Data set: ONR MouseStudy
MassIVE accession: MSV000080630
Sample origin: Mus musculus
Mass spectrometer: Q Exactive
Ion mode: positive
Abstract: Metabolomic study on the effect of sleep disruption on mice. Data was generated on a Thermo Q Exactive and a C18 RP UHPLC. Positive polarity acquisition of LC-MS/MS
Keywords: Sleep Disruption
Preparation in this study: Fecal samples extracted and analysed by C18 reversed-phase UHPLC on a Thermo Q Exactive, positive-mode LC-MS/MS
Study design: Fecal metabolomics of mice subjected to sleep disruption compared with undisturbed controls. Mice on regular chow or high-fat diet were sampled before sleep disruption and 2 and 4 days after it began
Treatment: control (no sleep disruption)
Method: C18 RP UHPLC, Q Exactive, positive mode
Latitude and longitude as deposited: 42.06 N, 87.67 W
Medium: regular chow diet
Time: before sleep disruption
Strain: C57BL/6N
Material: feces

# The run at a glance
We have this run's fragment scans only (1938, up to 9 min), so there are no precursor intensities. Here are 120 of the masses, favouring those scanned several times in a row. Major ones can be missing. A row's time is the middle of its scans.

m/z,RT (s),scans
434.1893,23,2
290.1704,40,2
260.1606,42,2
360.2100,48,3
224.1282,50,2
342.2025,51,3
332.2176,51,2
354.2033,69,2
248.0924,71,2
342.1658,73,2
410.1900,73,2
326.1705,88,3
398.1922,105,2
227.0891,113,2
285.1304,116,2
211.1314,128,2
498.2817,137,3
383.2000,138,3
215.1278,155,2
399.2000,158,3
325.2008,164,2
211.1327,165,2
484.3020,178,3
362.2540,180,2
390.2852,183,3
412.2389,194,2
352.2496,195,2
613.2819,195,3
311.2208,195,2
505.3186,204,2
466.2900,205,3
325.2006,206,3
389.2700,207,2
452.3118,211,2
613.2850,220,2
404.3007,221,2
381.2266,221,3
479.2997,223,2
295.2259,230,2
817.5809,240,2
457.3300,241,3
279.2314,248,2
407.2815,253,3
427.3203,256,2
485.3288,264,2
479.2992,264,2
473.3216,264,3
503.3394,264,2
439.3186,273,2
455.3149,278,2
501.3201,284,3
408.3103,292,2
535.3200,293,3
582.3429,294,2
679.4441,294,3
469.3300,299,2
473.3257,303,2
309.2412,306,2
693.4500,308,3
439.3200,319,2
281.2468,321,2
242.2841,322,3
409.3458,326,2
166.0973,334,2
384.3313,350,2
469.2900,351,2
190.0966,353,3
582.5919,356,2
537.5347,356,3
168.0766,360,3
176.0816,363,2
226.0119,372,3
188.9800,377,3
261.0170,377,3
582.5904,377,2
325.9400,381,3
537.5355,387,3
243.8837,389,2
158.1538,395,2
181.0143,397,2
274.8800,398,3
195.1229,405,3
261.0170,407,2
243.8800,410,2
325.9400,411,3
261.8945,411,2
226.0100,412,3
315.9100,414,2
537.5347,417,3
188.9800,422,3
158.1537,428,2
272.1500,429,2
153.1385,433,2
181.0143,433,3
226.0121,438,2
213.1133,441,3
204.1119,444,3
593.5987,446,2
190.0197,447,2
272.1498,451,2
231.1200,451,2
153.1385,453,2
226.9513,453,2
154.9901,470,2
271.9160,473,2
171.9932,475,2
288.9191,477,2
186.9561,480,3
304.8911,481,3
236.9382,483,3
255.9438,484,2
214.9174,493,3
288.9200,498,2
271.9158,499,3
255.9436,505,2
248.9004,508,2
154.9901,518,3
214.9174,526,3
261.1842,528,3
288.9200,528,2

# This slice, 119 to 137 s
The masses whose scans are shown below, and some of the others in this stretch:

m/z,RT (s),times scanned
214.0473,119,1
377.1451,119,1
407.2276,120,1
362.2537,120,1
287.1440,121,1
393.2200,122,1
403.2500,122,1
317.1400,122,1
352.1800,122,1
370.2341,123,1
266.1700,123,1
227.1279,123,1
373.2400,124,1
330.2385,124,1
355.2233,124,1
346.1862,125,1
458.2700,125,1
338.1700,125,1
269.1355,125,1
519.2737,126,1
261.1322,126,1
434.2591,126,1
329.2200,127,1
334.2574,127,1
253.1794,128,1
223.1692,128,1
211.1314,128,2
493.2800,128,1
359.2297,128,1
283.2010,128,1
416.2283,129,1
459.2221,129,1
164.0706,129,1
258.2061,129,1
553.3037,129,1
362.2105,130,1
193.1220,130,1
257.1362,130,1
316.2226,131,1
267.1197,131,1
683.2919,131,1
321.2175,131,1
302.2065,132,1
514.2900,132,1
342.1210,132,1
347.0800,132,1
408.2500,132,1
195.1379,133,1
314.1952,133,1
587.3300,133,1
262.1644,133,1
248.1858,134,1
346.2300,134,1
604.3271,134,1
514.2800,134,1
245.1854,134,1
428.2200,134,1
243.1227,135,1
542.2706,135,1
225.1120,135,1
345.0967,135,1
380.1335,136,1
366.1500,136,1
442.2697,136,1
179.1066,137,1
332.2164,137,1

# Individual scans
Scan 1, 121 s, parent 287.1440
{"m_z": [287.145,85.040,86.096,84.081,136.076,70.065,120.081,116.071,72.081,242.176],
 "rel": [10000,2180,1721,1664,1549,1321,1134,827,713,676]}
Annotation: By mass alone: 120.081 C8H10N+, 116.071 C5H10NO2+, 86.096 C5H12N+, 85.040 C3H5N2O+, 84.081 C5H10N+, 72.081 C4H10N+, 70.065 C4H8N+. Possible markers: 120.081 (phenylalanine immonium), 86.096 (leucine or isoleucine immonium), 84.081 (lysine or pipecolate immonium).

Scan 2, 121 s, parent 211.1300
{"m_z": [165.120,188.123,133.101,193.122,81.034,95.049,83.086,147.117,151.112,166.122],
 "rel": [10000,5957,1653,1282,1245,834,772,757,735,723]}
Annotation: Tentative composition C12H19O3+. Much of the strong signal is not assigned to this ion.

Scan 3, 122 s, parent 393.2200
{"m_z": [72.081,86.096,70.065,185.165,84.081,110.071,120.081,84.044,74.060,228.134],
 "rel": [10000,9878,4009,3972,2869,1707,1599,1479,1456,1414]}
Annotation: Ranked ion formulas (unconfirmed): C21H33N2O3S+, score 0.28. By mass alone: 120.081 C8H10N+, 86.096 C5H12N+, 84.081 C5H10N+, 84.044 C4H6NO+, 74.060 C3H8NO+, 72.081 C4H10N+, 70.065 C4H8N+. Possible markers: 120.081 (phenylalanine immonium), 86.096 (leucine or isoleucine immonium), 84.081 (lysine or pipecolate immonium).

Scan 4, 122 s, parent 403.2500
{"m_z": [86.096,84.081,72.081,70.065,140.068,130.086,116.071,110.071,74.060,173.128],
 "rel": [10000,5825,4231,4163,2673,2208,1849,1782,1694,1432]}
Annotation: By mass alone: 116.071 C5H10NO2+, 86.096 C5H12N+, 84.081 C5H10N+, 74.060 C3H8NO+, 72.081 C4H10N+, 70.065 C4H8N+. Possible markers: 86.096 (leucine or isoleucine immonium), 84.081 (lysine or pipecolate immonium), 70.065 (proline immonium).

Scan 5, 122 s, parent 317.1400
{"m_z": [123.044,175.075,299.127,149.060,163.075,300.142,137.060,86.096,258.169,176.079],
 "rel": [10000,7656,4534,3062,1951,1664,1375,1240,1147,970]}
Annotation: By mass alone: 86.096 C5H12N+.

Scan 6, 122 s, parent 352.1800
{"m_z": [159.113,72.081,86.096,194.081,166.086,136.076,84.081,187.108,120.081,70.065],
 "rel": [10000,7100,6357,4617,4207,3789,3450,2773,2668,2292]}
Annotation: By mass alone: 120.081 C8H10N+, 86.096 C5H12N+, 84.081 C5H10N+, 72.081 C4H10N+, 70.065 C4H8N+. Possible markers: 120.081 (phenylalanine immonium), 86.096 (leucine or isoleucine immonium), 84.081 (lysine or pipecolate immonium).

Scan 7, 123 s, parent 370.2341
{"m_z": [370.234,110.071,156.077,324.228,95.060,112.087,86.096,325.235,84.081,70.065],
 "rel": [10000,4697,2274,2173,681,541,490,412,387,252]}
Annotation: Tentative composition C18H32N3O5+. Confidence 0.84. Class: Carboxylic acids and derivatives.
Annotated peaks:
  m/z 370.234 C18H32N3O5+ (precursor)
  m/z 324.228 C17H30N3O3+
  m/z 156.077 C6H10N3O2+
  m/z 112.087 C5H10N3+
  m/z 110.071 C5H8N3+
  m/z 95.060 C5H7N2+
  m/z 86.096 C5H12N+
  m/z 84.081 C5H10N+
  m/z 70.065 C4H8N+

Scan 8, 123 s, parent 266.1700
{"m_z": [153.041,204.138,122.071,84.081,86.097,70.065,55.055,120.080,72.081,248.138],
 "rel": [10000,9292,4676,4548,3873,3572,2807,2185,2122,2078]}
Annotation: By mass alone: 120.080 C8H10N+, 86.097 C5H12N+, 84.081 C5H10N+, 72.081 C4H10N+, 70.065 C4H8N+, 55.055 C4H7+. Possible markers: 120.080 (phenylalanine immonium), 86.097 (leucine or isoleucine immonium), 84.081 (lysine or pipecolate immonium).

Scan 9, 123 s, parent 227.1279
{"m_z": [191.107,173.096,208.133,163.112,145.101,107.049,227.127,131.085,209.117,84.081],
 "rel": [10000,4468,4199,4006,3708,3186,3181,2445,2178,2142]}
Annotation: Neutral losses: H2O to 209.117, 2 H2O to 191.107, 3 H2O to 173.096, CH2O2 + H2O to 163.112. By mass alone: 84.081 C5H10N+. Possible markers: 84.081 (lysine or pipecolate immonium).

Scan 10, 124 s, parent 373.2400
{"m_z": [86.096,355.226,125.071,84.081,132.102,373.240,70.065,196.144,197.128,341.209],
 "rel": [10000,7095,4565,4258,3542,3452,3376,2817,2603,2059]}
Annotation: By mass alone: 86.096 C5H12N+, 84.081 C5H10N+, 70.065 C4H8N+. Possible markers: 86.096 (leucine or isoleucine immonium), 84.081 (lysine or pipecolate immonium), 70.065 (proline immonium).

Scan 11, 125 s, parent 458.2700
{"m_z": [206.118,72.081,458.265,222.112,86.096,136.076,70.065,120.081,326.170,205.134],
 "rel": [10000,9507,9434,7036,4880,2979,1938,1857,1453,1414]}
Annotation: Ranked ion formulas (unconfirmed): C22H40N3O5S+, score 0.11. By mass alone: 120.081 C8H10N+, 86.096 C5H12N+, 72.081 C4H10N+, 70.065 C4H8N+. Possible markers: 120.081 (phenylalanine immonium), 86.096 (leucine or isoleucine immonium), 70.065 (proline immonium).

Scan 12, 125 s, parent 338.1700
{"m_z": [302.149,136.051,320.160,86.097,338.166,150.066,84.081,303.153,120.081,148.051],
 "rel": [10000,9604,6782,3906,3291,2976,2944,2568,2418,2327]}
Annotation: The ion is C16H24N3O5+. Confidence 0.98.
Annotated peaks:
  m/z 320.160 C16H22N3O4+
  m/z 302.149 C16H20N3O3+
  m/z 150.066 C7H8N3O+
  m/z 148.051 C7H6N3O+
  m/z 136.051 C6H6N3O+
  m/z 120.081 C8H10N+
  m/z 86.097 C5H12N+
  m/z 84.081 C5H10N+

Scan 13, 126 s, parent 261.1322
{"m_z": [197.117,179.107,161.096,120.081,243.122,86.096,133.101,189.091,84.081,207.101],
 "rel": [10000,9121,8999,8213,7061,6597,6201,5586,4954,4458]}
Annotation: Neutral losses: H2O to 243.122, 3 H2O to 207.101, CH2O2 + H2O to 197.117. By mass alone: 120.081 C8H10N+, 86.096 C5H12N+, 84.081 C5H10N+. Possible markers: 120.081 (phenylalanine immonium), 86.096 (leucine or isoleucine immonium), 84.081 (lysine or pipecolate immonium).

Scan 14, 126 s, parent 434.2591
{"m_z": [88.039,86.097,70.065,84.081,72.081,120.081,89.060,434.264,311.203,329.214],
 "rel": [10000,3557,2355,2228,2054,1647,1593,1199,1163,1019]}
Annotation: By mass alone: 120.081 C8H10N+, 89.060 C4H9O2+, 88.039 C3H6NO2+, 86.097 C5H12N+, 84.081 C5H10N+, 72.081 C4H10N+, 70.065 C4H8N+. Possible markers: 120.081 (phenylalanine immonium), 89.060 (polyethylene glycol unit), 86.097 (leucine or isoleucine immonium).

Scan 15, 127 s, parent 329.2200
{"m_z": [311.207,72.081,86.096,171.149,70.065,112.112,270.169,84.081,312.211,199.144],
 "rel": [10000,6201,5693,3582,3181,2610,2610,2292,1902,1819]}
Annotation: Ranked ion formulas (unconfirmed): C15H29N4O4+, score 0.38. By mass alone: 112.112 C7H14N+, 86.096 C5H12N+, 84.081 C5H10N+, 72.081 C4H10N+, 70.065 C4H8N+. Possible markers: 86.096 (leucine or isoleucine immonium), 84.081 (lysine or pipecolate immonium), 70.065 (proline immonium).

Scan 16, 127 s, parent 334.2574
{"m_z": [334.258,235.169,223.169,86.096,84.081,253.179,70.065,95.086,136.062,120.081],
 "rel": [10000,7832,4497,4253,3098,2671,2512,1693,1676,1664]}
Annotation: Tentative composition C17H36NO5+. Confidence 0.78.
Annotated peaks:
  m/z 334.258 C17H36NO5+ (precursor)
  m/z 253.179 C15H25O3+
  m/z 235.169 C15H23O2+
  m/z 223.169 C14H23O2+
  m/z 95.086 C7H11+

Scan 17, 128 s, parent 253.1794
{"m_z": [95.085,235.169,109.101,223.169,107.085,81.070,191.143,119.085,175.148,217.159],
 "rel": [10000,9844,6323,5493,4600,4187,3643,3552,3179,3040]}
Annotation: The ion is C15H25O3+. Confidence 1.00.
Annotated peaks:
  m/z 235.169 C15H23O2+
  m/z 223.169 C14H23O2+
  m/z 217.159 C15H21O+
  m/z 191.143 C13H19O+
  m/z 175.148 C13H19+
  m/z 119.085 C9H11+
  m/z 109.101 C8H13+
  m/z 107.085 C8H11+
  m/z 95.085 C7H11+
  m/z 81.070 C6H9+

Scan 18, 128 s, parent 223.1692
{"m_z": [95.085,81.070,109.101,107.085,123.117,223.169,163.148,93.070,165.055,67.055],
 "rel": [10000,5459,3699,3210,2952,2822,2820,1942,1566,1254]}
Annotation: The ion is C14H23O2+. Confidence 0.99.
Chance of each structure for C14H22O2 [M+H]+:
  14-methyl-1-oxacyclotetradeca-3,5-dien-2-one, CC1CCCCCCCC=CC=CC(=O)O1, p=5%
  13-ethyl-1-oxacyclotrideca-6,9-dien-2-one, CCC1CCC=CCC=CCCCC(=O)O1, p=4%
  other, p=91%
Annotated peaks:
  m/z 223.169 C14H23O2+ (precursor)
  m/z 163.148 C12H19+
  m/z 123.117 C9H15+
  m/z 109.101 C8H13+
  m/z 107.085 C8H11+
  m/z 95.085 C7H11+
  m/z 93.070 C7H9+
  m/z 81.070 C6H9+
  m/z 67.055 C5H7+

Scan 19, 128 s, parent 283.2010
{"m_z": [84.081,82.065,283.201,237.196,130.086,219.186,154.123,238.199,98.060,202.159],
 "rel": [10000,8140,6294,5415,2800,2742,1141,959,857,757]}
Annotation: The ion is C15H27N2O3+. Confidence 0.96. Class: Carboxylic acids and derivatives.
Annotated peaks:
  m/z 283.201 C15H27N2O3+ (precursor)
  m/z 237.196 C14H25N2O+
  m/z 219.186 C14H23N2+
  m/z 202.159 C14H20N+
  m/z 154.123 C9H16NO+
  m/z 130.086 C6H12NO2+
  m/z 98.060 C5H8NO+
  m/z 84.081 C5H10N+
  m/z 82.065 C5H8N+

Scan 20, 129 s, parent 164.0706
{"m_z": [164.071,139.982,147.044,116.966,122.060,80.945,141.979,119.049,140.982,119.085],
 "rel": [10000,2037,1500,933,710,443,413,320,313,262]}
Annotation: Ion C9H10NO2+, likely [M+H]+ of C9H9NO2; structure open.

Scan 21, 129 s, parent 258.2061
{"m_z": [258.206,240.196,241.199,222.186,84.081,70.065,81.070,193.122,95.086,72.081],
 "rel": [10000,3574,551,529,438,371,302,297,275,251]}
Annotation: Ion C14H28NO3+, likely [M+H]+ of C14H27NO3; structure open. Confidence 0.81.
Chance of each structure for C14H27NO3 [M+H]+:
  CC1NC(CCCCCCCC(=O)O)CCC1O, p=14%
  other, p=86%
Annotated peaks:
  m/z 258.206 C14H28NO3+ (precursor)
  m/z 240.196 C14H26NO2+
  m/z 222.186 C14H24NO+
  m/z 95.086 C7H11+
  m/z 84.081 C5H10N+
  m/z 81.070 C6H9+
  m/z 72.081 C4H10N+
  m/z 70.065 C4H8N+

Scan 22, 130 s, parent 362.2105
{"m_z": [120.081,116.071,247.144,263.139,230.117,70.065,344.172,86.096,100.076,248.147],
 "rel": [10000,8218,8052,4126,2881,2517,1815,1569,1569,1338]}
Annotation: Ion C16H32N3O4S+, likely [M+H]+ of C16H31N3O4S; structure open. A better scan would help confirm this. Confidence 0.87.
Annotated peaks:
  m/z 247.144 C14H19N2O2+
  m/z 120.081 C8H10N+
  m/z 116.071 C5H10NO2+
  m/z 100.076 C5H10NO+
  m/z 86.096 C5H12N+
  m/z 70.065 C4H8N+

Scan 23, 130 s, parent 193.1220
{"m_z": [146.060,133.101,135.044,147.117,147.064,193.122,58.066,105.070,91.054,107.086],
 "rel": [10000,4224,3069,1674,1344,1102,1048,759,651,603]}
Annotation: The ion is C12H17O2+.

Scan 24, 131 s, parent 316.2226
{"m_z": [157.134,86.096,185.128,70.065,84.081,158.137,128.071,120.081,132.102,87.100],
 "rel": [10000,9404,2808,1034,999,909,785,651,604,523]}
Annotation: Ion C15H30N3O4+, likely [M+H]+ of C15H29N3O4; structure open. Confidence 0.98.
Chance of each structure for C15H29N3O4 [M+H]+:
  Ala-Ile-Ile, CCC(C)C(NC(=O)C(NC(=O)C(C)N)C(C)CC)C(=O)O, p=8%
  Ala-Ile-Leu, CCC(C)C(NC(=O)C(C)N)C(=O)NC(CC(C)C)C(=O)O, p=6%
  Ala-Leu-Ile, CCC(C)C(NC(=O)C(CC(C)C)NC(=O)C(C)N)C(=O)O, p=5%
  Ala-Leu-Leu, CC(C)CC(NC(=O)C(CC(C)C)NC(=O)C(C)N)C(=O)O, p=3%
  other, p=78%
Annotated peaks:
  m/z 185.128 C9H17N2O2+
  m/z 157.134 C8H17N2O+
  m/z 132.102 C6H14NO2+
  m/z 128.071 C6H10NO2+
  m/z 120.081 C8H10N+
  m/z 86.096 C5H12N+
  m/z 84.081 C5H10N+
  m/z 70.065 C4H8N+

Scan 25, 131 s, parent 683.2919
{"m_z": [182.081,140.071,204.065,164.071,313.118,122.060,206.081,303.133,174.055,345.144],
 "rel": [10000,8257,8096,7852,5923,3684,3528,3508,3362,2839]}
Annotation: Precursor ion composition C25H51N2O17S+; no structure assigned.
Annotated peaks:
  m/z 345.144 C18H21N2O5+
  m/z 313.118 C17H17N2O4+
  m/z 303.133 C16H19N2O4+
  m/z 206.081 C11H12NO3+
  m/z 204.065 C11H10NO3+
  m/z 182.081 C9H12NO3+
  m/z 174.055 C10H8NO2+
  m/z 164.071 C9H10NO2+
  m/z 140.071 C7H10NO2+
  m/z 122.060 C7H8NO+

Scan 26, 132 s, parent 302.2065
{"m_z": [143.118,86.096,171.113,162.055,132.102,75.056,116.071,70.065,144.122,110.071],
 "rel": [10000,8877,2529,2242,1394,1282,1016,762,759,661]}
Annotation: Ion C14H28N3O4+, likely [M+H]+ of C14H27N3O4; structure open. Confidence 0.96.
Chance of each structure for C14H27N3O4 [M+H]+:
  Gly-Ile-Ile, CCC(C)C(NC(=O)C(NC(=O)CN)C(C)CC)C(=O)O, p=17%
  Gly-Leu-Ile, CCC(C)C(NC(=O)C(CC(C)C)NC(=O)CN)C(=O)O, p=5%
  Gly-Ile-Leu, CCC(C)C(NC(=O)CN)C(=O)NC(CC(C)C)C(=O)O, p=4%
  other, p=74%
Annotated peaks:
  m/z 171.113 C8H15N2O2+
  m/z 162.055 C9H8NO2+
  m/z 143.118 C7H15N2O+
  m/z 132.102 C6H14NO2+
  m/z 116.071 C5H10NO2+
  m/z 110.071 C5H8N3+
  m/z 86.096 C5H12N+
  m/z 75.056 C2H7N2O+
  m/z 70.065 C4H8N+

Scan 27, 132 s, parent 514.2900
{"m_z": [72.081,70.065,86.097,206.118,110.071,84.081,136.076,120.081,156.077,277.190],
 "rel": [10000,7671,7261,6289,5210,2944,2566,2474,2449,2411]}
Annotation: By mass alone: 120.081 C8H10N+, 86.097 C5H12N+, 84.081 C5H10N+, 72.081 C4H10N+, 70.065 C4H8N+. Possible markers: 120.081 (phenylalanine immonium), 86.097 (leucine or isoleucine immonium), 84.081 (lysine or pipecolate immonium).

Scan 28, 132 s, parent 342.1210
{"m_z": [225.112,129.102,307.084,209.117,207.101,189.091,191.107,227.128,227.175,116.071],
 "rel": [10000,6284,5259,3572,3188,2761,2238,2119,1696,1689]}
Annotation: Tentative composition C12H24NO8S+. Much of the strong signal is not assigned to this ion.

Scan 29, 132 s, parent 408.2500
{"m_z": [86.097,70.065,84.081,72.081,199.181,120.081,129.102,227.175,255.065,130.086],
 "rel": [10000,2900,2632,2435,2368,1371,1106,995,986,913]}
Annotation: [M+H]+ of C21H33N3O5; a weak lead is Leu-Ile-Tyr, CCC(C)C(NC(=O)C(N)CC(C)C)C(=O)NC(Cc1ccc(O)cc1)C(=O)O or something close to it. Confidence 0.52.
Chance of each structure for C21H33N3O5 [M+H]+:
  Leu-Ile-Tyr, CCC(C)C(NC(=O)C(N)CC(C)C)C(=O)NC(Cc1ccc(O)cc1)C(=O)O, p=5%
  Leu-Leu-Tyr, CC(C)CC(N)C(=O)NC(CC(C)C)C(=O)NC(Cc1ccc(O)cc1)C(=O)O, p=5%
  Ile-Ile-Tyr, CCC(C)C(N)C(=O)NC(C(=O)NC(Cc1ccc(O)cc1)C(=O)O)C(C)CC, p=3%
  Ile-Leu-Tyr, CCC(C)C(N)C(=O)NC(CC(C)C)C(=O)NC(Cc1ccc(O)cc1)C(=O)O, p=3%
  other, p=84%
Annotated peaks:
  m/z 227.175 C12H23N2O2+
  m/z 199.181 C11H23N2O+
  m/z 130.086 C6H12NO2+
  m/z 129.102 C6H13N2O+
  m/z 120.081 C8H10N+
  m/z 86.097 C5H12N+
  m/z 84.081 C5H10N+
  m/z 72.081 C4H10N+
  m/z 70.065 C4H8N+

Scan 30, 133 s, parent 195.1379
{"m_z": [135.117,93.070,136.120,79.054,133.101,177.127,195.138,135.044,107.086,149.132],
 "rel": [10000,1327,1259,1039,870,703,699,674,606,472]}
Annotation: The ion is C12H19O2+. Confidence 1.00.
Annotated peaks:
  m/z 195.138 C12H19O2+ (precursor)
  m/z 177.127 C12H17O+
  m/z 149.132 C11H17+
  m/z 135.117 C10H15+
  m/z 107.086 C8H11+
  m/z 93.070 C7H9+
  m/z 79.054 C6H7+

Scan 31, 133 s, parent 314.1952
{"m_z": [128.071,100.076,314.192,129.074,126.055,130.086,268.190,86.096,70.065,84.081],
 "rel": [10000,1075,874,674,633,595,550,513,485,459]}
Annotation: The ion is C16H28NO5+. Confidence 0.99.
Annotated peaks:
  m/z 268.190 C15H26NO3+
  m/z 130.086 C6H12NO2+
  m/z 128.071 C6H10NO2+
  m/z 126.055 C6H8NO2+
  m/z 100.076 C5H10NO+
  m/z 86.096 C5H12N+
  m/z 84.081 C5H10N+
  m/z 70.065 C4H8N+

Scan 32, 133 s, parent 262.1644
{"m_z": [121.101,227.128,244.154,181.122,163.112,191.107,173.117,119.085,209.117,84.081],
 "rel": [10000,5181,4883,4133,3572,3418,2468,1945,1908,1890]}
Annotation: The ion is C12H24NO5+. A better scan would help confirm this. Confidence 0.96.
Annotated peaks:
  m/z 244.154 C12H22NO4+
  m/z 227.128 C12H19O4+
  m/z 209.117 C12H17O3+
  m/z 191.107 C12H15O2+
  m/z 181.122 C11H17O2+
  m/z 173.117 C9H17O3+
  m/z 163.112 C11H15O+
  m/z 119.085 C9H11+
  m/z 84.081 C5H10N+

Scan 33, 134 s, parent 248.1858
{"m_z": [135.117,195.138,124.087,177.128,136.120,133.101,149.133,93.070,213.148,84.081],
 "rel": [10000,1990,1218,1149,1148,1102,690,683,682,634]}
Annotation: Ion C12H26NO4+, likely [M+NH4]+ of C12H22O4; structure open. Confidence 0.96.
Annotated peaks:
  m/z 213.148 C12H21O3+
  m/z 195.138 C12H19O2+
  m/z 177.128 C12H17O+
  m/z 149.133 C11H17+
  m/z 135.117 C10H15+
  m/z 93.070 C7H9+

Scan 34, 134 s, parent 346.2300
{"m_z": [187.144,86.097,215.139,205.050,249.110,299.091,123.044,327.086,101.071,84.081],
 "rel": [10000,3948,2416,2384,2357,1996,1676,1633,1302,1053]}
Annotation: By mass alone: 101.071 C4H9N2O+, 86.097 C5H12N+, 84.081 C5H10N+. Possible markers: 86.097 (leucine or isoleucine immonium).

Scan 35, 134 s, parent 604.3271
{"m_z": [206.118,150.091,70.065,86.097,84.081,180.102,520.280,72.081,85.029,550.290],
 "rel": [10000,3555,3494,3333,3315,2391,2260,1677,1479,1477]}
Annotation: Tentative composition C31H46N3O9+. Confidence 0.59.
Chance of each structure for C31H45N3O9 [M+H]+:
  O=C(CCc1ccc(O)cc1)NCCCN(CCCCNCC(=O)C(O)C(O)C(O)CO)C(=O)CCc1ccc(O)cc1 (in silico), p=14%
  other, p=86%
Annotated peaks:
  m/z 550.290 C31H40N3O6+
  m/z 520.280 C30H38N3O5+
  m/z 206.118 C12H16NO2+
  m/z 180.102 C10H14NO2+
  m/z 150.091 C9H12NO+
  m/z 86.097 C5H12N+
  m/z 85.029 C4H5O2+
  m/z 84.081 C5H10N+
  m/z 72.081 C4H10N+
  m/z 70.065 C4H8N+

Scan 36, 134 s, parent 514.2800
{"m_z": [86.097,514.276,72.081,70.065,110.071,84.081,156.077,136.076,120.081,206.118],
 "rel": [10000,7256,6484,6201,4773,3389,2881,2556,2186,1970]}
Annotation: By mass alone: 120.081 C8H10N+, 86.097 C5H12N+, 84.081 C5H10N+, 72.081 C4H10N+, 70.065 C4H8N+. Possible markers: 120.081 (phenylalanine immonium), 86.097 (leucine or isoleucine immonium), 84.081 (lysine or pipecolate immonium).

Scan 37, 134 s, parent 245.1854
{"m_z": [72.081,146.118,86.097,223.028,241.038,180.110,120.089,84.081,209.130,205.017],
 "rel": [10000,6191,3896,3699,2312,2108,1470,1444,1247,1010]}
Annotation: Ion C12H25N2O3+, likely [M+H]+ of C12H24N2O3; structure open. Confidence 0.96. Class: Carboxylic acids and derivatives.
Chance of each structure for C12H24N2O3 [M+H]+:
  COC(=O)C(CC(C)C)NC(=O)C(N)C(C)C, p=11%
  other, p=89%
Annotated peaks:
  m/z 146.118 C7H16NO2+
  m/z 86.097 C5H12N+
  m/z 84.081 C5H10N+
  m/z 72.081 C4H10N+

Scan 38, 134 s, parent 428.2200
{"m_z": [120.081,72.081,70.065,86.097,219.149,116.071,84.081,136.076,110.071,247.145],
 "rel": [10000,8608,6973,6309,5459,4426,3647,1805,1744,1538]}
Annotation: [M+H]+ of C23H29N3O5; a weak lead is Val-Phe-Tyr, CC(C)C(N)C(=O)NC(Cc1ccccc1)C(=O)NC(Cc1ccc(O)cc1)C(=O)O or something close to it. Confidence 0.62. Class: Polypeptides.
Annotated peaks:
  m/z 247.145 C14H19N2O2+
  m/z 219.149 C13H19N2O+
  m/z 136.076 C8H10NO+
  m/z 120.081 C8H10N+
  m/z 116.071 C5H10NO2+
  m/z 110.071 C5H8N3+
  m/z 86.097 C5H12N+
  m/z 84.081 C5H10N+
  m/z 72.081 C4H10N+
  m/z 70.065 C4H8N+

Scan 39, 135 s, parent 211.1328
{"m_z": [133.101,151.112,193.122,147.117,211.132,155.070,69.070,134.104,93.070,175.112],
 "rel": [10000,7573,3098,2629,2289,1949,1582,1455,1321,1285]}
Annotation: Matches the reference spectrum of Jasmonic acid. Formula C12H18O3, ion [M+H]+, structure C1CC(=O)C(CC=CCC)C1CC(=O)O.
Annotated peaks:
  m/z 211.132 C12H19O3+ (precursor)
  m/z 193.122 C12H17O2+
  m/z 175.112 C12H15O+
  m/z 155.070 C8H11O3+ (piece *CC1C(=O)CCC1CC(=O)O)
  m/z 151.112 C10H15O+ (piece *C1CCC(=O)C1CC=CCC)
  m/z 147.117 C11H15+
  m/z 93.070 C7H9+
  m/z 69.070 C5H9+ (piece *CC=CCC)

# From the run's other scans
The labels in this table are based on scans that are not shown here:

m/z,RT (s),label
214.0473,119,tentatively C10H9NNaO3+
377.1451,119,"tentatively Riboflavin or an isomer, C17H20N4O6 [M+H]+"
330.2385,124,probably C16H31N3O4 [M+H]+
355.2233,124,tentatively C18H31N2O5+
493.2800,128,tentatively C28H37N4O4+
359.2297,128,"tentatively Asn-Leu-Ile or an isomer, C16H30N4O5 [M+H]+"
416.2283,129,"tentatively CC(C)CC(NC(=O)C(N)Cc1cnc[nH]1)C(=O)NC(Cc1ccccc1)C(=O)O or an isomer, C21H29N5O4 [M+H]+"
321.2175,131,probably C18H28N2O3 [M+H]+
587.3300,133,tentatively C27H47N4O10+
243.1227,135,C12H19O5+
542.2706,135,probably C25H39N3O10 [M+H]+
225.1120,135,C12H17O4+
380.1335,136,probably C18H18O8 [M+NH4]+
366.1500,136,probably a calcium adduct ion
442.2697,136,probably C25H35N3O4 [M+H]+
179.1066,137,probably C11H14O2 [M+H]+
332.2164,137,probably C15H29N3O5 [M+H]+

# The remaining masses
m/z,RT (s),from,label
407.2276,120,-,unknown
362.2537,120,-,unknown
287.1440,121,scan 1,unknown
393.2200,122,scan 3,unknown
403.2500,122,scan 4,unknown
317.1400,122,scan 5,unknown
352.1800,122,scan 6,unknown
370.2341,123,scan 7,tentatively C18H32N3O5+
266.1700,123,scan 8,unknown
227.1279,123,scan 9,unknown
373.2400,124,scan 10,unknown
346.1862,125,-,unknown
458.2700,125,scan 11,unknown
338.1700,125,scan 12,C16H24N3O5+
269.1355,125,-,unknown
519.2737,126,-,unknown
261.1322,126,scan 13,unknown
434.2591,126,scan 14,unknown
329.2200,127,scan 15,unknown
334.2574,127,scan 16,tentatively C17H36NO5+
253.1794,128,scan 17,C15H25O3+
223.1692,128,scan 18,C14H23O2+
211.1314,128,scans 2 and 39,"putatively Jasmonic acid, C12H18O3 [M+H]+"
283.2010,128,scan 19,C15H27N2O3+
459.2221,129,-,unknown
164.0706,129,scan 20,probably C9H9NO2 [M+H]+
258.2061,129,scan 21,probably C14H27NO3 [M+H]+
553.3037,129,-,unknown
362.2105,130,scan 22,probably C16H31N3O4S [M+H]+
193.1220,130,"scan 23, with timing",probably [M+H-H2O]+ of the molecule that gives 211.1314 (putatively Jasmonic acid)
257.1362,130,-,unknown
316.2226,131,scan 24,probably C15H29N3O4 [M+H]+
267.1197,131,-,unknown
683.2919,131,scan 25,C25H51N2O17S+
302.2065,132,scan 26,probably C14H27N3O4 [M+H]+
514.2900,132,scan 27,unknown
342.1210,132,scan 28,tentatively C12H24NO8S+ (the spectrum may be mixed)
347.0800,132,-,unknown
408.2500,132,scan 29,"tentatively Leu-Ile-Tyr or an isomer, C21H33N3O5 [M+H]+"
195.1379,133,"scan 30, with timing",probably [M+H-2H2O]+ of the molecule that gives 248.1858 (C12H22O4)
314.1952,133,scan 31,C16H28NO5+
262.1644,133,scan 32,probably C12H24NO5+
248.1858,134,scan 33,probably C12H22O4 [M+NH4]+
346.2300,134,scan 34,unknown
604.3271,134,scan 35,tentatively C31H46N3O9+
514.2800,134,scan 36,unknown
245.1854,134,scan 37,probably C12H24N2O3 [M+H]+
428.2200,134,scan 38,"tentatively Val-Phe-Tyr or an isomer, C23H29N3O5 [M+H]+"
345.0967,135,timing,probably [M+H-H2O]+ of the molecule that gives 380.1335 (C18H18O8)

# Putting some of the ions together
- At 128 s, 2 masses probably come from one molecule, putatively Jasmonic acid (C12H18O3): 211.1314 [M+H]+ and 193.1220 [M+H-H2O]+.
- At 134 s, 2 masses probably come from one molecule, C12H22O4: 248.1858 [M+NH4]+ and 195.1379 [M+H-2H2O]+.
- At 136 s, 2 masses probably come from one molecule, C18H18O8: 380.1335 [M+NH4]+ and 345.0967 [M+H-H2O]+.